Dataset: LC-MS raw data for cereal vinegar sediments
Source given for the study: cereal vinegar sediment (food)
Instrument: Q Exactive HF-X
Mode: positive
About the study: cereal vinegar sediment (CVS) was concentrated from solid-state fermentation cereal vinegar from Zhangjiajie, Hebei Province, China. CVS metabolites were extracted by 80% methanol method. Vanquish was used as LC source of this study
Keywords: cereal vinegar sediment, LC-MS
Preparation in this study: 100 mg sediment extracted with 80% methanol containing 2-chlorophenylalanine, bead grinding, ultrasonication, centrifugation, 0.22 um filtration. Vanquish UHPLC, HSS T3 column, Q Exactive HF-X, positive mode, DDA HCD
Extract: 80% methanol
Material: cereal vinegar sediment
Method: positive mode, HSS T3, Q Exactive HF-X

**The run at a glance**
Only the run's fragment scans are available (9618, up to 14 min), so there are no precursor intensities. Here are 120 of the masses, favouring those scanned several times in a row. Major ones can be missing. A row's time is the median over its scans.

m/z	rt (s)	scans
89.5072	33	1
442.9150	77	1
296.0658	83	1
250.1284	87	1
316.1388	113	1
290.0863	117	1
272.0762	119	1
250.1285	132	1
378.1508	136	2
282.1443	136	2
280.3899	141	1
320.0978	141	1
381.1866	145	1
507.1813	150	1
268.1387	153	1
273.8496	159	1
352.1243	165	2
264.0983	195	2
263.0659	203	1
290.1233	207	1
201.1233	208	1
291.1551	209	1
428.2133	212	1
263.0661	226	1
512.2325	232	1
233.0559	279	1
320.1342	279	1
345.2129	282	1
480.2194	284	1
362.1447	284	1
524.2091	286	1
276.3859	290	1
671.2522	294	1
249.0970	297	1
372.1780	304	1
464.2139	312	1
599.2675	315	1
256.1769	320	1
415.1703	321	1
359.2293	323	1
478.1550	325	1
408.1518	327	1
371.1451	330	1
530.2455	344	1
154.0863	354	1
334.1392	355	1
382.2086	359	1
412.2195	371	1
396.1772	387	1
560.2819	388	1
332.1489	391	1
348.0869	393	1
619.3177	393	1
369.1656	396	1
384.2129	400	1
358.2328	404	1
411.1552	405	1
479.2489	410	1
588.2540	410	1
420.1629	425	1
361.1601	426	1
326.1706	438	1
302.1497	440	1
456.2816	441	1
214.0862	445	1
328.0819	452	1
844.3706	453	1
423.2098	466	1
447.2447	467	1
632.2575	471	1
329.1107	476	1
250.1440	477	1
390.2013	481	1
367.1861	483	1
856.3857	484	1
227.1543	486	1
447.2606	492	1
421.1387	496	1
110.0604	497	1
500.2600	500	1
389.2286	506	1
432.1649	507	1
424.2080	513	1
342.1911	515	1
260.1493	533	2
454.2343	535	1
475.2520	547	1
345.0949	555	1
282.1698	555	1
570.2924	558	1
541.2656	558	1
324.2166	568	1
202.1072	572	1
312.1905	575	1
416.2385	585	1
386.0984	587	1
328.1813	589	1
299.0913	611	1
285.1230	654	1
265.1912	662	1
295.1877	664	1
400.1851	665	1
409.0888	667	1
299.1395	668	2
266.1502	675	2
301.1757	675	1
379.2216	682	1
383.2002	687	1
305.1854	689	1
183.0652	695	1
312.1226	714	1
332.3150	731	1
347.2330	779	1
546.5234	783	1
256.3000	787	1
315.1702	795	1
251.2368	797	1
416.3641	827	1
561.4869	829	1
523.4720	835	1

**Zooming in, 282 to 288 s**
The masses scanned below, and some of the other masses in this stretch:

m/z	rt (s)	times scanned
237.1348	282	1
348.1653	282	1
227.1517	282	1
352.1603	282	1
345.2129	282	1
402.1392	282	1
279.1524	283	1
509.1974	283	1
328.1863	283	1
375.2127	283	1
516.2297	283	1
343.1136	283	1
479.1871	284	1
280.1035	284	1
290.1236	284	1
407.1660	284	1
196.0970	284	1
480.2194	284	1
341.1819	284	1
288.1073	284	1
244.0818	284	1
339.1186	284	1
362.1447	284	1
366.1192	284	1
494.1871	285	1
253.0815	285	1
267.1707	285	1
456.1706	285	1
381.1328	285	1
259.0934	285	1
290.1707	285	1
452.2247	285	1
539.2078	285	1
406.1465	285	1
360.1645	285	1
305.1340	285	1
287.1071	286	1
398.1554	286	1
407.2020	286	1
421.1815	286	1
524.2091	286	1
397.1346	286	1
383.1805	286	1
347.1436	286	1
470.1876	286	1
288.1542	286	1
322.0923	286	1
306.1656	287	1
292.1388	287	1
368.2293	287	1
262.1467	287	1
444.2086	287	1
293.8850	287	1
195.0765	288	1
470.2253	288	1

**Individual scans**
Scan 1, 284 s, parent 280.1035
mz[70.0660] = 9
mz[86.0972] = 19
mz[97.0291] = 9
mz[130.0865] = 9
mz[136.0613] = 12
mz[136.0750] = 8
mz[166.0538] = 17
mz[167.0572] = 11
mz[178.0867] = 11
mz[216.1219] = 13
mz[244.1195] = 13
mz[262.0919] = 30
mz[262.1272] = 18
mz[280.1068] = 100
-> Low-mass fragments fit 167.0572 C6H7N4O2+, 130.0865 C6H12NO2+, 97.0291 C5H5O2+, 86.0972 C5H12N+, 70.0660 C4H8N+.

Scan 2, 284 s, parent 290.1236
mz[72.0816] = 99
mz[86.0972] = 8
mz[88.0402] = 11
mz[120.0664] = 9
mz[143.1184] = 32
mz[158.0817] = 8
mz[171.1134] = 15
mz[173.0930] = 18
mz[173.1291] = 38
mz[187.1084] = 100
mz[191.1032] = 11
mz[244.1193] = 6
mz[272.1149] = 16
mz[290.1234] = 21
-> Best ion formula, uncertain: C12H20NO7+. Some main peaks are unassigned, so the spectrum may be mixed.

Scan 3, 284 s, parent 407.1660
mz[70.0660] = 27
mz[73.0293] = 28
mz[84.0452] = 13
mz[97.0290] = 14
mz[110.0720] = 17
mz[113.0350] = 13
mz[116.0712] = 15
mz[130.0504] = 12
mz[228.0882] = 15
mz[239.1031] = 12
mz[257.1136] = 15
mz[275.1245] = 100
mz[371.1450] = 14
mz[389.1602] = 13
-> Mass differences fit C5H8O4 to 275.1245. Tentative formulas, best first: C16H27N2O10+ 0.69. Top candidate: [M+H]+ of C16H26N2O10. Under C16H27N2O10+: fragment formulas: 275.1245 C11H19N2O6+, 257.1136 C11H17N2O5+, 239.1031 C11H15N2O4+, 228.0882 C10H14NO5+, 130.0504 C5H8NO3+, 116.0712 C5H10NO2+, 113.0350 C4H5N2O2+, 97.0290 C5H5O2+, 84.0452 C4H6NO+, 73.0293 C3H5O2+, 70.0660 C4H8N+.

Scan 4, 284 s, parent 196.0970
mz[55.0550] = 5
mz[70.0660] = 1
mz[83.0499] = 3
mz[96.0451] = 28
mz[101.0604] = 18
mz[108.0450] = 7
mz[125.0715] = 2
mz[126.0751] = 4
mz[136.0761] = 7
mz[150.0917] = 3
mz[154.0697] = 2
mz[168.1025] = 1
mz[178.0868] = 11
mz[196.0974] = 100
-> Composition C10H14NO3+; not identified further.
Peaks:
- m/z 55.0550 C4H7+ loss of C6H7NO3
- m/z 70.0660 C4H8N+ loss of C6H6O3
- m/z 83.0499 C5H7O+ loss of C5H7NO2
- m/z 96.0451 C5H6NO+ loss of C5H8O2
- m/z 101.0604 C5H9O2+ loss of C5H5NO
- m/z 108.0450 C6H6NO+ loss of C4H8O2
- m/z 136.0761 C8H10NO+ loss of C2H4O2
- m/z 150.0917 C9H12NO+ loss of CH2O2
- m/z 178.0868 C10H12NO2+ loss of H2O
- m/z 196.0974 C10H14NO3+ (precursor)

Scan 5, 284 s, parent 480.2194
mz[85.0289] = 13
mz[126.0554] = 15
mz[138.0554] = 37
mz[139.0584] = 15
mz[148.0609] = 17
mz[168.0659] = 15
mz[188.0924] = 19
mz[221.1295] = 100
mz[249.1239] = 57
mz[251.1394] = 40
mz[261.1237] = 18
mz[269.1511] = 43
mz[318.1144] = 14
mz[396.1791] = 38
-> Low-mass fragments fit 138.0554 C7H8NO2+, 126.0554 C6H8NO2+, 85.0289 C4H5O2+.

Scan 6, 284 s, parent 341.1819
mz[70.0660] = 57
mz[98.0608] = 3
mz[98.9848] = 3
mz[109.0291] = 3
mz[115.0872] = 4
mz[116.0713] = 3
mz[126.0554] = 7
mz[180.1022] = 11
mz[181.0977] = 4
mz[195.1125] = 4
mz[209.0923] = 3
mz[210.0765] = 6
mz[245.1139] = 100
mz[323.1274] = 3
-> C15H25N4O5+; most likely C15H24N4O5 as [M+H]+. No structure assigned.
Peaks:
- m/z 70.0660 C4H8N+
- m/z 126.0554 C6H8NO2+
- m/z 180.1022 C10H14NO2+ loss of C5H11N3O3
- m/z 181.0977 C9H13N2O2+ loss of C6H12N2O3
- m/z 210.0765 C10H12NO4+ loss of C5H13N3O
- m/z 245.1139 C10H17N2O5+ loss of C5H8N2

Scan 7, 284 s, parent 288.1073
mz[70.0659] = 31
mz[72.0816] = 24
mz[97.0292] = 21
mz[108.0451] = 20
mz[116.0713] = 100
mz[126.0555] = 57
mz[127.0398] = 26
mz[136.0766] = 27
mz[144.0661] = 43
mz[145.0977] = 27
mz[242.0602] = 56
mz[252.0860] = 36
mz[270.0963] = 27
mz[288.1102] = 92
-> Composition C12H18NO7+; not identified further. Another ion of the same compound would help confirm this.
Peaks:
- m/z 70.0659 C4H8N+
- m/z 72.0816 C4H10N+
- m/z 97.0292 C5H5O2+ loss of C7H13NO5
- m/z 108.0451 C6H6NO+ loss of C6H12O6
- m/z 116.0713 C5H10NO2+ loss of C7H8O5
- m/z 126.0555 C6H8NO2+ loss of C6H10O5
- m/z 127.0398 C6H7O3+ loss of C6H11NO4
- m/z 136.0766 C8H10NO+ loss of C4H8O6
- m/z 144.0661 C6H10NO3+ loss of C6H8O4
- m/z 288.1102 C12H18NO7+ (precursor)

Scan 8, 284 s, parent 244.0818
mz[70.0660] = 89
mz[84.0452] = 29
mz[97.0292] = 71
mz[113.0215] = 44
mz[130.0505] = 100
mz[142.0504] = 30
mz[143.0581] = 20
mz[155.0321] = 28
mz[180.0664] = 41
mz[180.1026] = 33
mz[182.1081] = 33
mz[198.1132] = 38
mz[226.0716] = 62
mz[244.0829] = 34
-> C10H14NO6+; most likely C10H13NO6 as [M+H]+. No structure assigned. Likely class: Carboxylic acids and derivatives.
Peaks:
- m/z 70.0660 C4H8N+ loss of C6H6O6
- m/z 84.0452 C4H6NO+ loss of C6H8O5
- m/z 97.0292 C5H5O2+ loss of C5H9NO4
- m/z 130.0505 C5H8NO3+ loss of C5H6O3
- m/z 142.0504 C6H8NO3+ loss of C4H6O3
- m/z 180.0664 C9H10NO3+ loss of CH2O2 + H2O
- m/z 226.0716 C10H12NO5+ loss of H2O
- m/z 244.0829 C10H14NO6+ (precursor)

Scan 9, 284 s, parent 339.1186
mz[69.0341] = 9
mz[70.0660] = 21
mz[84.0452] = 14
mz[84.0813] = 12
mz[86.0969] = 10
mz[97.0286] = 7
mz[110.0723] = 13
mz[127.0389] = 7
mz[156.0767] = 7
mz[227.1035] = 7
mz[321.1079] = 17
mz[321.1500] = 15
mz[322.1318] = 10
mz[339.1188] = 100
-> Best ion formula, uncertain: C15H19N2O7+. Another ion of the same compound would help confirm this.
Peaks:
- m/z 69.0341 C4H5O+
- m/z 70.0660 C4H8N+
- m/z 84.0452 C4H6NO+
- m/z 84.0813 C5H10N+
- m/z 86.0969 C5H12N+
- m/z 97.0286 C5H5O2+
- m/z 127.0389 C6H7O3+
- m/z 227.1035 C10H15N2O4+ loss of C5H4O3
- m/z 339.1188 C15H19N2O7+ (precursor)

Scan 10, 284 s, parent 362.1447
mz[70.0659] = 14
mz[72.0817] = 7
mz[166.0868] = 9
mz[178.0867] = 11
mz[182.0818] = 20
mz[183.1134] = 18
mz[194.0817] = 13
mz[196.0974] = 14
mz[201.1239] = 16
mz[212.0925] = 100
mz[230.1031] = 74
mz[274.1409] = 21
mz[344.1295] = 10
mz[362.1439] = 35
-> C15H24NO9+; most likely C15H23NO9 as [M+H]+. No structure assigned.
Peaks:
- m/z 70.0659 C4H8N+
- m/z 72.0817 C4H10N+
- m/z 166.0868 C9H12NO2+ loss of C6H12O7
- m/z 178.0867 C10H12NO2+ loss of C5H12O7
- m/z 182.0818 C9H12NO3+ loss of C6H12O6
- m/z 194.0817 C10H12NO3+ loss of C5H12O6
- m/z 196.0974 C10H14NO3+ loss of C5H10O6
- m/z 212.0925 C10H14NO4+ loss of C5H10O5
- m/z 230.1031 C10H16NO5+ loss of C5H8O4
- m/z 362.1439 C15H24NO9+ (precursor)

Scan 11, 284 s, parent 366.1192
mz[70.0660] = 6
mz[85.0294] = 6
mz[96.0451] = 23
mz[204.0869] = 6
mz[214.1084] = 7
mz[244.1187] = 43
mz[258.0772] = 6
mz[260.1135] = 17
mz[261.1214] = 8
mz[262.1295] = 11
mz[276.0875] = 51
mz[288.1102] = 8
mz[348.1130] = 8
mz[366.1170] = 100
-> Low-mass fragments fit 96.0451 C5H6NO+, 85.0294 C4H5O2+, 70.0660 C4H8N+. Tentative formulas, best first: C17H20NO8+ 0.34.

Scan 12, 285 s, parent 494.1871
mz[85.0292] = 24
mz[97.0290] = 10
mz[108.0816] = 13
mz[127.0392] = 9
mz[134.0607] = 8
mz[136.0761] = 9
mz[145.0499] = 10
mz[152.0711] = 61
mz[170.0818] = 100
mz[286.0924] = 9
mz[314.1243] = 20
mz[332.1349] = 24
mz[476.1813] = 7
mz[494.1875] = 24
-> Composition C20H32NO13+; not identified further.
Peaks:
- m/z 85.0292 C4H5O2+
- m/z 97.0290 C5H5O2+
- m/z 108.0816 C7H10N+
- m/z 127.0392 C6H7O3+
- m/z 134.0607 C8H8NO+
- m/z 136.0761 C8H10NO+
- m/z 145.0499 C6H9O4+
- m/z 152.0711 C8H10NO2+
- m/z 170.0818 C8H12NO3+
- m/z 286.0924 C12H16NO7+
- m/z 314.1243 C14H20NO7+ loss of C6H12O6
- m/z 332.1349 C14H22NO8+ loss of C6H10O5
- m/z 494.1875 C20H32NO13+ (precursor)

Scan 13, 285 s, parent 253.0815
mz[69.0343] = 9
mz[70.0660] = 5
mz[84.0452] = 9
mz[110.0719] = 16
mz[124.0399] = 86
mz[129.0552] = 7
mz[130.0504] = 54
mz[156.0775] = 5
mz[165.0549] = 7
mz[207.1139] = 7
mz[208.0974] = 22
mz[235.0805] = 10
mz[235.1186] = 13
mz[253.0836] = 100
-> Best ion formula, uncertain: C11H13N2O5+.
Peaks:
- m/z 69.0343 C4H5O+ loss of C7H8N2O4
- m/z 70.0660 C4H8N+ loss of C7H5NO5
- m/z 84.0452 C4H6NO+ loss of C7H7NO4
- m/z 124.0399 C6H6NO2+ loss of C5H7NO3
- m/z 129.0552 C6H9O3+ loss of C5H4N2O2
- m/z 130.0504 C5H8NO3+ loss of C6H5NO2
- m/z 165.0549 C9H9O3+ loss of C2H4N2O2
- m/z 253.0836 C11H13N2O5+ (precursor)

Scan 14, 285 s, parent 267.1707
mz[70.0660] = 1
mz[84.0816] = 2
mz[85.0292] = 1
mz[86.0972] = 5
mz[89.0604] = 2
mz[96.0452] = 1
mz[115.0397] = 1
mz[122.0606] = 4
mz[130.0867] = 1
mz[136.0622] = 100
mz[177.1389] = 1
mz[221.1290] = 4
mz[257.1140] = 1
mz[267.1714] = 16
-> Low-mass fragments fit 86.0972 C5H12N+.

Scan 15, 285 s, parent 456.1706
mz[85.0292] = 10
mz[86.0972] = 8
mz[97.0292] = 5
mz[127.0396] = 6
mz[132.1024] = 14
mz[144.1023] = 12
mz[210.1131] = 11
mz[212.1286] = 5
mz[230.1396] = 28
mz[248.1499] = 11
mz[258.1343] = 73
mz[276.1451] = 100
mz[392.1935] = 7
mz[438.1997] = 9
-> The ion is best explained as C17H30NO13+.
Peaks:
- m/z 85.0292 C4H5O2+
- m/z 97.0292 C5H5O2+
- m/z 127.0396 C6H7O3+
- m/z 210.1131 C11H16NO3+
- m/z 212.1286 C11H18NO3+
- m/z 230.1396 C11H20NO4+
- m/z 248.1499 C11H22NO5+
- m/z 258.1343 C12H20NO5+ loss of C5H10O8
- m/z 276.1451 C12H22NO6+ loss of C5H8O7

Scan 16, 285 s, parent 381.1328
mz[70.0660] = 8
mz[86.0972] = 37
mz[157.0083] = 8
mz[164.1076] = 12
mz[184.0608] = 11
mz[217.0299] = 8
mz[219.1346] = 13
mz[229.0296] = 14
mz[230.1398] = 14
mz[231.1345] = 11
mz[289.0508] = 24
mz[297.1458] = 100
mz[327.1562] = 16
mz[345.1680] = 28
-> Low-mass fragments fit 164.1076 C10H14NO+, 86.0972 C5H12N+, 70.0660 C4H8N+.

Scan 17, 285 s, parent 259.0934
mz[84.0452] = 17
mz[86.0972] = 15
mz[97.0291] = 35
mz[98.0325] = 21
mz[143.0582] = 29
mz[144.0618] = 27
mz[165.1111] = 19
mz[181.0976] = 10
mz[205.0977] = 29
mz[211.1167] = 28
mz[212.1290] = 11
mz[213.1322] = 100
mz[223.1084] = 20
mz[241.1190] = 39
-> Low-mass fragments fit 97.0291 C5H5O2+, 86.0972 C5H12N+, 84.0452 C4H6NO+.

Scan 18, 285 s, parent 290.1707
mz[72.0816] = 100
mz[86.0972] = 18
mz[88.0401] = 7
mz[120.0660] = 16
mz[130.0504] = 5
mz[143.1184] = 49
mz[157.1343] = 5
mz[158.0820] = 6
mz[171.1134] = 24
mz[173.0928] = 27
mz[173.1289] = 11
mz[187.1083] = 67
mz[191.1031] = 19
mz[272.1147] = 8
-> Tentatively Val-Ala-Thr, CC(NC(=O)C(N)C(C)C)C(=O)NC(C(=O)O)C(C)O or a related isomer (C12H23N3O5, [M+H]+).
Peaks:
- m/z 72.0816 C4H10N+
- m/z 86.0972 C5H12N+
- m/z 88.0401 C3H6NO2+
- m/z 120.0660 C4H10NO3+ loss of C8H14N2O2
- m/z 130.0504 C5H8NO3+ loss of C7H16N2O2
- m/z 143.1184 C7H15N2O+ loss of C5H9NO4
- m/z 157.1343 C8H17N2O+ loss of C4H7NO4
- m/z 158.0820 C7H12NO3+ loss of C5H12N2O2
- m/z 171.1134 C8H15N2O2+ loss of C4H9NO3
- m/z 173.0928 C7H13N2O3+ loss of C5H11NO2
- m/z 173.1289 C8H17N2O2+ loss of C4H7NO3
- m/z 187.1083 C8H15N2O3+ loss of C4H9NO2
- m/z 191.1031 C7H15N2O4+ loss of C5H9NO

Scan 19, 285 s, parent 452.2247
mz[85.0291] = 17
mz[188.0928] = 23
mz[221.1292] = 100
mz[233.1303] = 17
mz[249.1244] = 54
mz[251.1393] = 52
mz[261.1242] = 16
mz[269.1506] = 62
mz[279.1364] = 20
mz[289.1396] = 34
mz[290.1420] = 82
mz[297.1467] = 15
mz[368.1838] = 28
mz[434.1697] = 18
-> Low-mass fragments fit 85.0291 C4H5O2+.

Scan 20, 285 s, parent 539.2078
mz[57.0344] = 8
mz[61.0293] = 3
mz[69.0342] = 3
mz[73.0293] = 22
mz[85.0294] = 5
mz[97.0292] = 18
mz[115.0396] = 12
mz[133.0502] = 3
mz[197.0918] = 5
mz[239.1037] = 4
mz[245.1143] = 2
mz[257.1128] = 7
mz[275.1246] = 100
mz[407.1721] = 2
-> Composition C21H35N2O14+; not identified further.
Peaks:
- m/z 57.0344 C3H5O+
- m/z 73.0293 C3H5O2+
- m/z 85.0294 C4H5O2+
- m/z 97.0292 C5H5O2+
- m/z 115.0396 C5H7O3+
- m/z 275.1246 C11H19N2O6+

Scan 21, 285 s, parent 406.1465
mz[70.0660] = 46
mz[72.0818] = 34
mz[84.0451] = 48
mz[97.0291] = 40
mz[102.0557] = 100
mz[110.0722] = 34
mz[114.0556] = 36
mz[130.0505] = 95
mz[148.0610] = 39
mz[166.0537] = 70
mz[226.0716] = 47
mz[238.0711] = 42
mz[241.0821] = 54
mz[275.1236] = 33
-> Low-mass fragments fit 130.0505 C5H8NO3+, 114.0556 C5H8NO2+, 110.0722 C5H8N3+, 102.0557 C4H8NO2+, 97.0291 C5H5O2+, 84.0451 C4H6NO+, 72.0818 C4H10N+, 70.0660 C4H8N+. Tentative formulas, best first: C16H20N7O6+ 0.15.

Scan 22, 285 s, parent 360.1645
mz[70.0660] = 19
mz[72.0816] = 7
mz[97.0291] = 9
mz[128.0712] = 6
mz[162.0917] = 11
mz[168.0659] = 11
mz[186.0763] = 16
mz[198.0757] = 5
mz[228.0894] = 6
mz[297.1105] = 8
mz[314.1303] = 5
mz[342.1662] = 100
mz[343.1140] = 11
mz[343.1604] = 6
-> Low-mass fragments fit 128.0712 C6H10NO2+, 97.0291 C5H5O2+, 72.0816 C4H10N+, 70.0660 C4H8N+.

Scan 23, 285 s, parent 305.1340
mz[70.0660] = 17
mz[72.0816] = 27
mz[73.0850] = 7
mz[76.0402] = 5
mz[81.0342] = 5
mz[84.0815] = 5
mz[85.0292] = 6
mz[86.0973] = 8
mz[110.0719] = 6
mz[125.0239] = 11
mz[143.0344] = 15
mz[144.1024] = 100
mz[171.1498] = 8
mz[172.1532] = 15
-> Formula only (level 4): ion C12H21N2O7+; adduct uncertain.
Peaks:
- m/z 70.0660 C4H8N+
- m/z 72.0816 C4H10N+
- m/z 76.0402 C2H6NO2+
- m/z 81.0342 C5H5O+
- m/z 84.0815 C5H10N+
- m/z 85.0292 C4H5O2+
- m/z 86.0973 C5H12N+
- m/z 125.0239 C6H5O3+ loss of C6H16N2O4
- m/z 143.0344 C6H7O4+ loss of C6H14N2O3
- m/z 144.1024 C7H14NO2+ loss of C5H7NO5
- m/z 171.1498 C9H19N2O+ loss of C3H2O6

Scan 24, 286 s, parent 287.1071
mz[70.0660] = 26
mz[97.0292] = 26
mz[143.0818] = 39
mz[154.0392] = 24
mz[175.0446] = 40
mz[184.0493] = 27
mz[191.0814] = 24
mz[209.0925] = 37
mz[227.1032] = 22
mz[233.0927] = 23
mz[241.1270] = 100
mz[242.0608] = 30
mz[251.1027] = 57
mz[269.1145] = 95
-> Low-mass fragments fit 143.0818 C6H11N2O2+, 97.0292 C5H5O2+, 70.0660 C4H8N+.

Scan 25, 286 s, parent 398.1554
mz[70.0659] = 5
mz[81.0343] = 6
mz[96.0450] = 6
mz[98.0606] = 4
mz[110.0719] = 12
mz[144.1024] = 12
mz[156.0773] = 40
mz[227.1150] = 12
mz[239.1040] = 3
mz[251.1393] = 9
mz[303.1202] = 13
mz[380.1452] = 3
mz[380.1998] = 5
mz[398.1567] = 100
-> Tentative formulas, best first: C17H24N3O8+ 0.88. Top candidate: [M+H]+ of C17H23N3O8. Under C17H24N3O8+: fragment formulas: 303.1202 C12H19N2O7+, 251.1393 C13H19N2O3+, 239.1040 C11H15N2O4+, 156.0773 C6H10N3O2+, 144.1024 C7H14NO2+, 110.0719 C5H8N3+, 98.0606 C5H8NO+, 96.0450 C5H6NO+, 81.0343 C5H5O+, 70.0659 C4H8N+.

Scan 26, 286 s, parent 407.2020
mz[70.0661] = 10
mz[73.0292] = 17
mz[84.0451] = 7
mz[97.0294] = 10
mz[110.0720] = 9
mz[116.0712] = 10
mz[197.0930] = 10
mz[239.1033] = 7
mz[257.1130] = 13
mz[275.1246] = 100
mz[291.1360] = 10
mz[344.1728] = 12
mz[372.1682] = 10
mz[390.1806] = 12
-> Best ion formula, uncertain: C17H31N2O9+.
Peaks:
- m/z 70.0661 C4H8N+
- m/z 73.0292 C3H5O2+
- m/z 84.0451 C4H6NO+
- m/z 97.0294 C5H5O2+
- m/z 116.0712 C5H10NO2+
- m/z 197.0930 C9H13N2O3+
- m/z 275.1246 C11H19N2O6+ loss of C6H12O3
- m/z 291.1360 C15H19N2O4+
- m/z 344.1728 C16H26NO7+ loss of CH5NO2
- m/z 372.1682 C17H26NO8+ loss of H2O + NH3

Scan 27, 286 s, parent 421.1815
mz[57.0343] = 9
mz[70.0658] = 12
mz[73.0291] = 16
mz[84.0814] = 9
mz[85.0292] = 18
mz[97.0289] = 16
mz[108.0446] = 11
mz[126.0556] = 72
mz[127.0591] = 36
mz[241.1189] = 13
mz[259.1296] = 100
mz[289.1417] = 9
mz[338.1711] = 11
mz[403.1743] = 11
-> C17H29N2O10+; most likely C17H28N2O10 as [M+H]+. No structure assigned.
Peaks:
- m/z 57.0343 C3H5O+
- m/z 70.0658 C4H8N+
- m/z 73.0291 C3H5O2+
- m/z 84.0814 C5H10N+
- m/z 85.0292 C4H5O2+
- m/z 97.0289 C5H5O2+
- m/z 108.0446 C6H6NO+
- m/z 126.0556 C6H8NO2+
- m/z 241.1189 C11H17N2O4+ loss of C6H12O6
- m/z 259.1296 C11H19N2O5+ loss of C6H10O5
- m/z 289.1417 C12H21N2O6+ loss of C5H8O4
- m/z 403.1743 C17H27N2O9+ loss of H2O

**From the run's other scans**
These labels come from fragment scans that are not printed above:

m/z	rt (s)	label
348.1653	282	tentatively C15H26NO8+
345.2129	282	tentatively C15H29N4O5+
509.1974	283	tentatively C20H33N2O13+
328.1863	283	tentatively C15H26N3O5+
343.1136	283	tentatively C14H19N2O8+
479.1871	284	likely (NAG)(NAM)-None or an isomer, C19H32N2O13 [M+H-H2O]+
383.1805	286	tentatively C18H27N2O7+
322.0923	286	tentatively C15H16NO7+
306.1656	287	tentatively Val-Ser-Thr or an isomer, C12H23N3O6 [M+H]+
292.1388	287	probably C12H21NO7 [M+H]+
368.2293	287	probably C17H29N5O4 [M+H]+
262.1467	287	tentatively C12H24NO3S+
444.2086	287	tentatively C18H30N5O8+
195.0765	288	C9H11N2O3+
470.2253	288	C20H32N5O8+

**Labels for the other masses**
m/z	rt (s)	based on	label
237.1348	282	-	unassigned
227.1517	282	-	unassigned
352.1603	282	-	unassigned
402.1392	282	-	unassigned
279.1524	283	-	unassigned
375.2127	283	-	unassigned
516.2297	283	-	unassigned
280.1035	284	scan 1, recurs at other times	unassigned (perhaps background, or a peak's tail)
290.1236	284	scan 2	tentatively C12H20NO7+ (the spectrum may be mixed)
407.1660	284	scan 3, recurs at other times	unassigned (perhaps background, or a peak's tail)
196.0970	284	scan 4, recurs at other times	C10H14NO3+ (perhaps background, or a peak's tail)
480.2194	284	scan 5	unassigned
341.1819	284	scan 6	probably C15H24N4O5 [M+H]+
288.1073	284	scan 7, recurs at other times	probably C12H18NO7+ (perhaps background, or a peak's tail)
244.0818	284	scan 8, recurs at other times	probably C10H13NO6 [M+H]+ (perhaps background, or a peak's tail)
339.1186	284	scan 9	tentatively C15H19N2O7+
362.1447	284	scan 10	probably C15H23NO9 [M+H]+
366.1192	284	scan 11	unassigned
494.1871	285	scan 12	C20H32NO13+
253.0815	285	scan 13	tentatively C11H13N2O5+
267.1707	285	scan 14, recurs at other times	unassigned (perhaps background, or a peak's tail)
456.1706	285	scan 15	C17H30NO13+
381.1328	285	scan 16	unassigned
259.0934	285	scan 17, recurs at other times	unassigned (perhaps background, or a peak's tail)
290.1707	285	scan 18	tentatively Val-Ala-Thr or an isomer, C12H23N3O5 [M+H]+
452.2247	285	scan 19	unassigned
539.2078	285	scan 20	C21H35N2O14+
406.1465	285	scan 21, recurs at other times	unassigned (perhaps background, or a peak's tail)
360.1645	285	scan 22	unassigned
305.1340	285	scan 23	C12H21N2O7+
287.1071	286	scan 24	unassigned
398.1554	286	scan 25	unassigned
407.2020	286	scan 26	tentatively C17H31N2O9+
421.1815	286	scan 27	probably C17H28N2O10 [M+H]+
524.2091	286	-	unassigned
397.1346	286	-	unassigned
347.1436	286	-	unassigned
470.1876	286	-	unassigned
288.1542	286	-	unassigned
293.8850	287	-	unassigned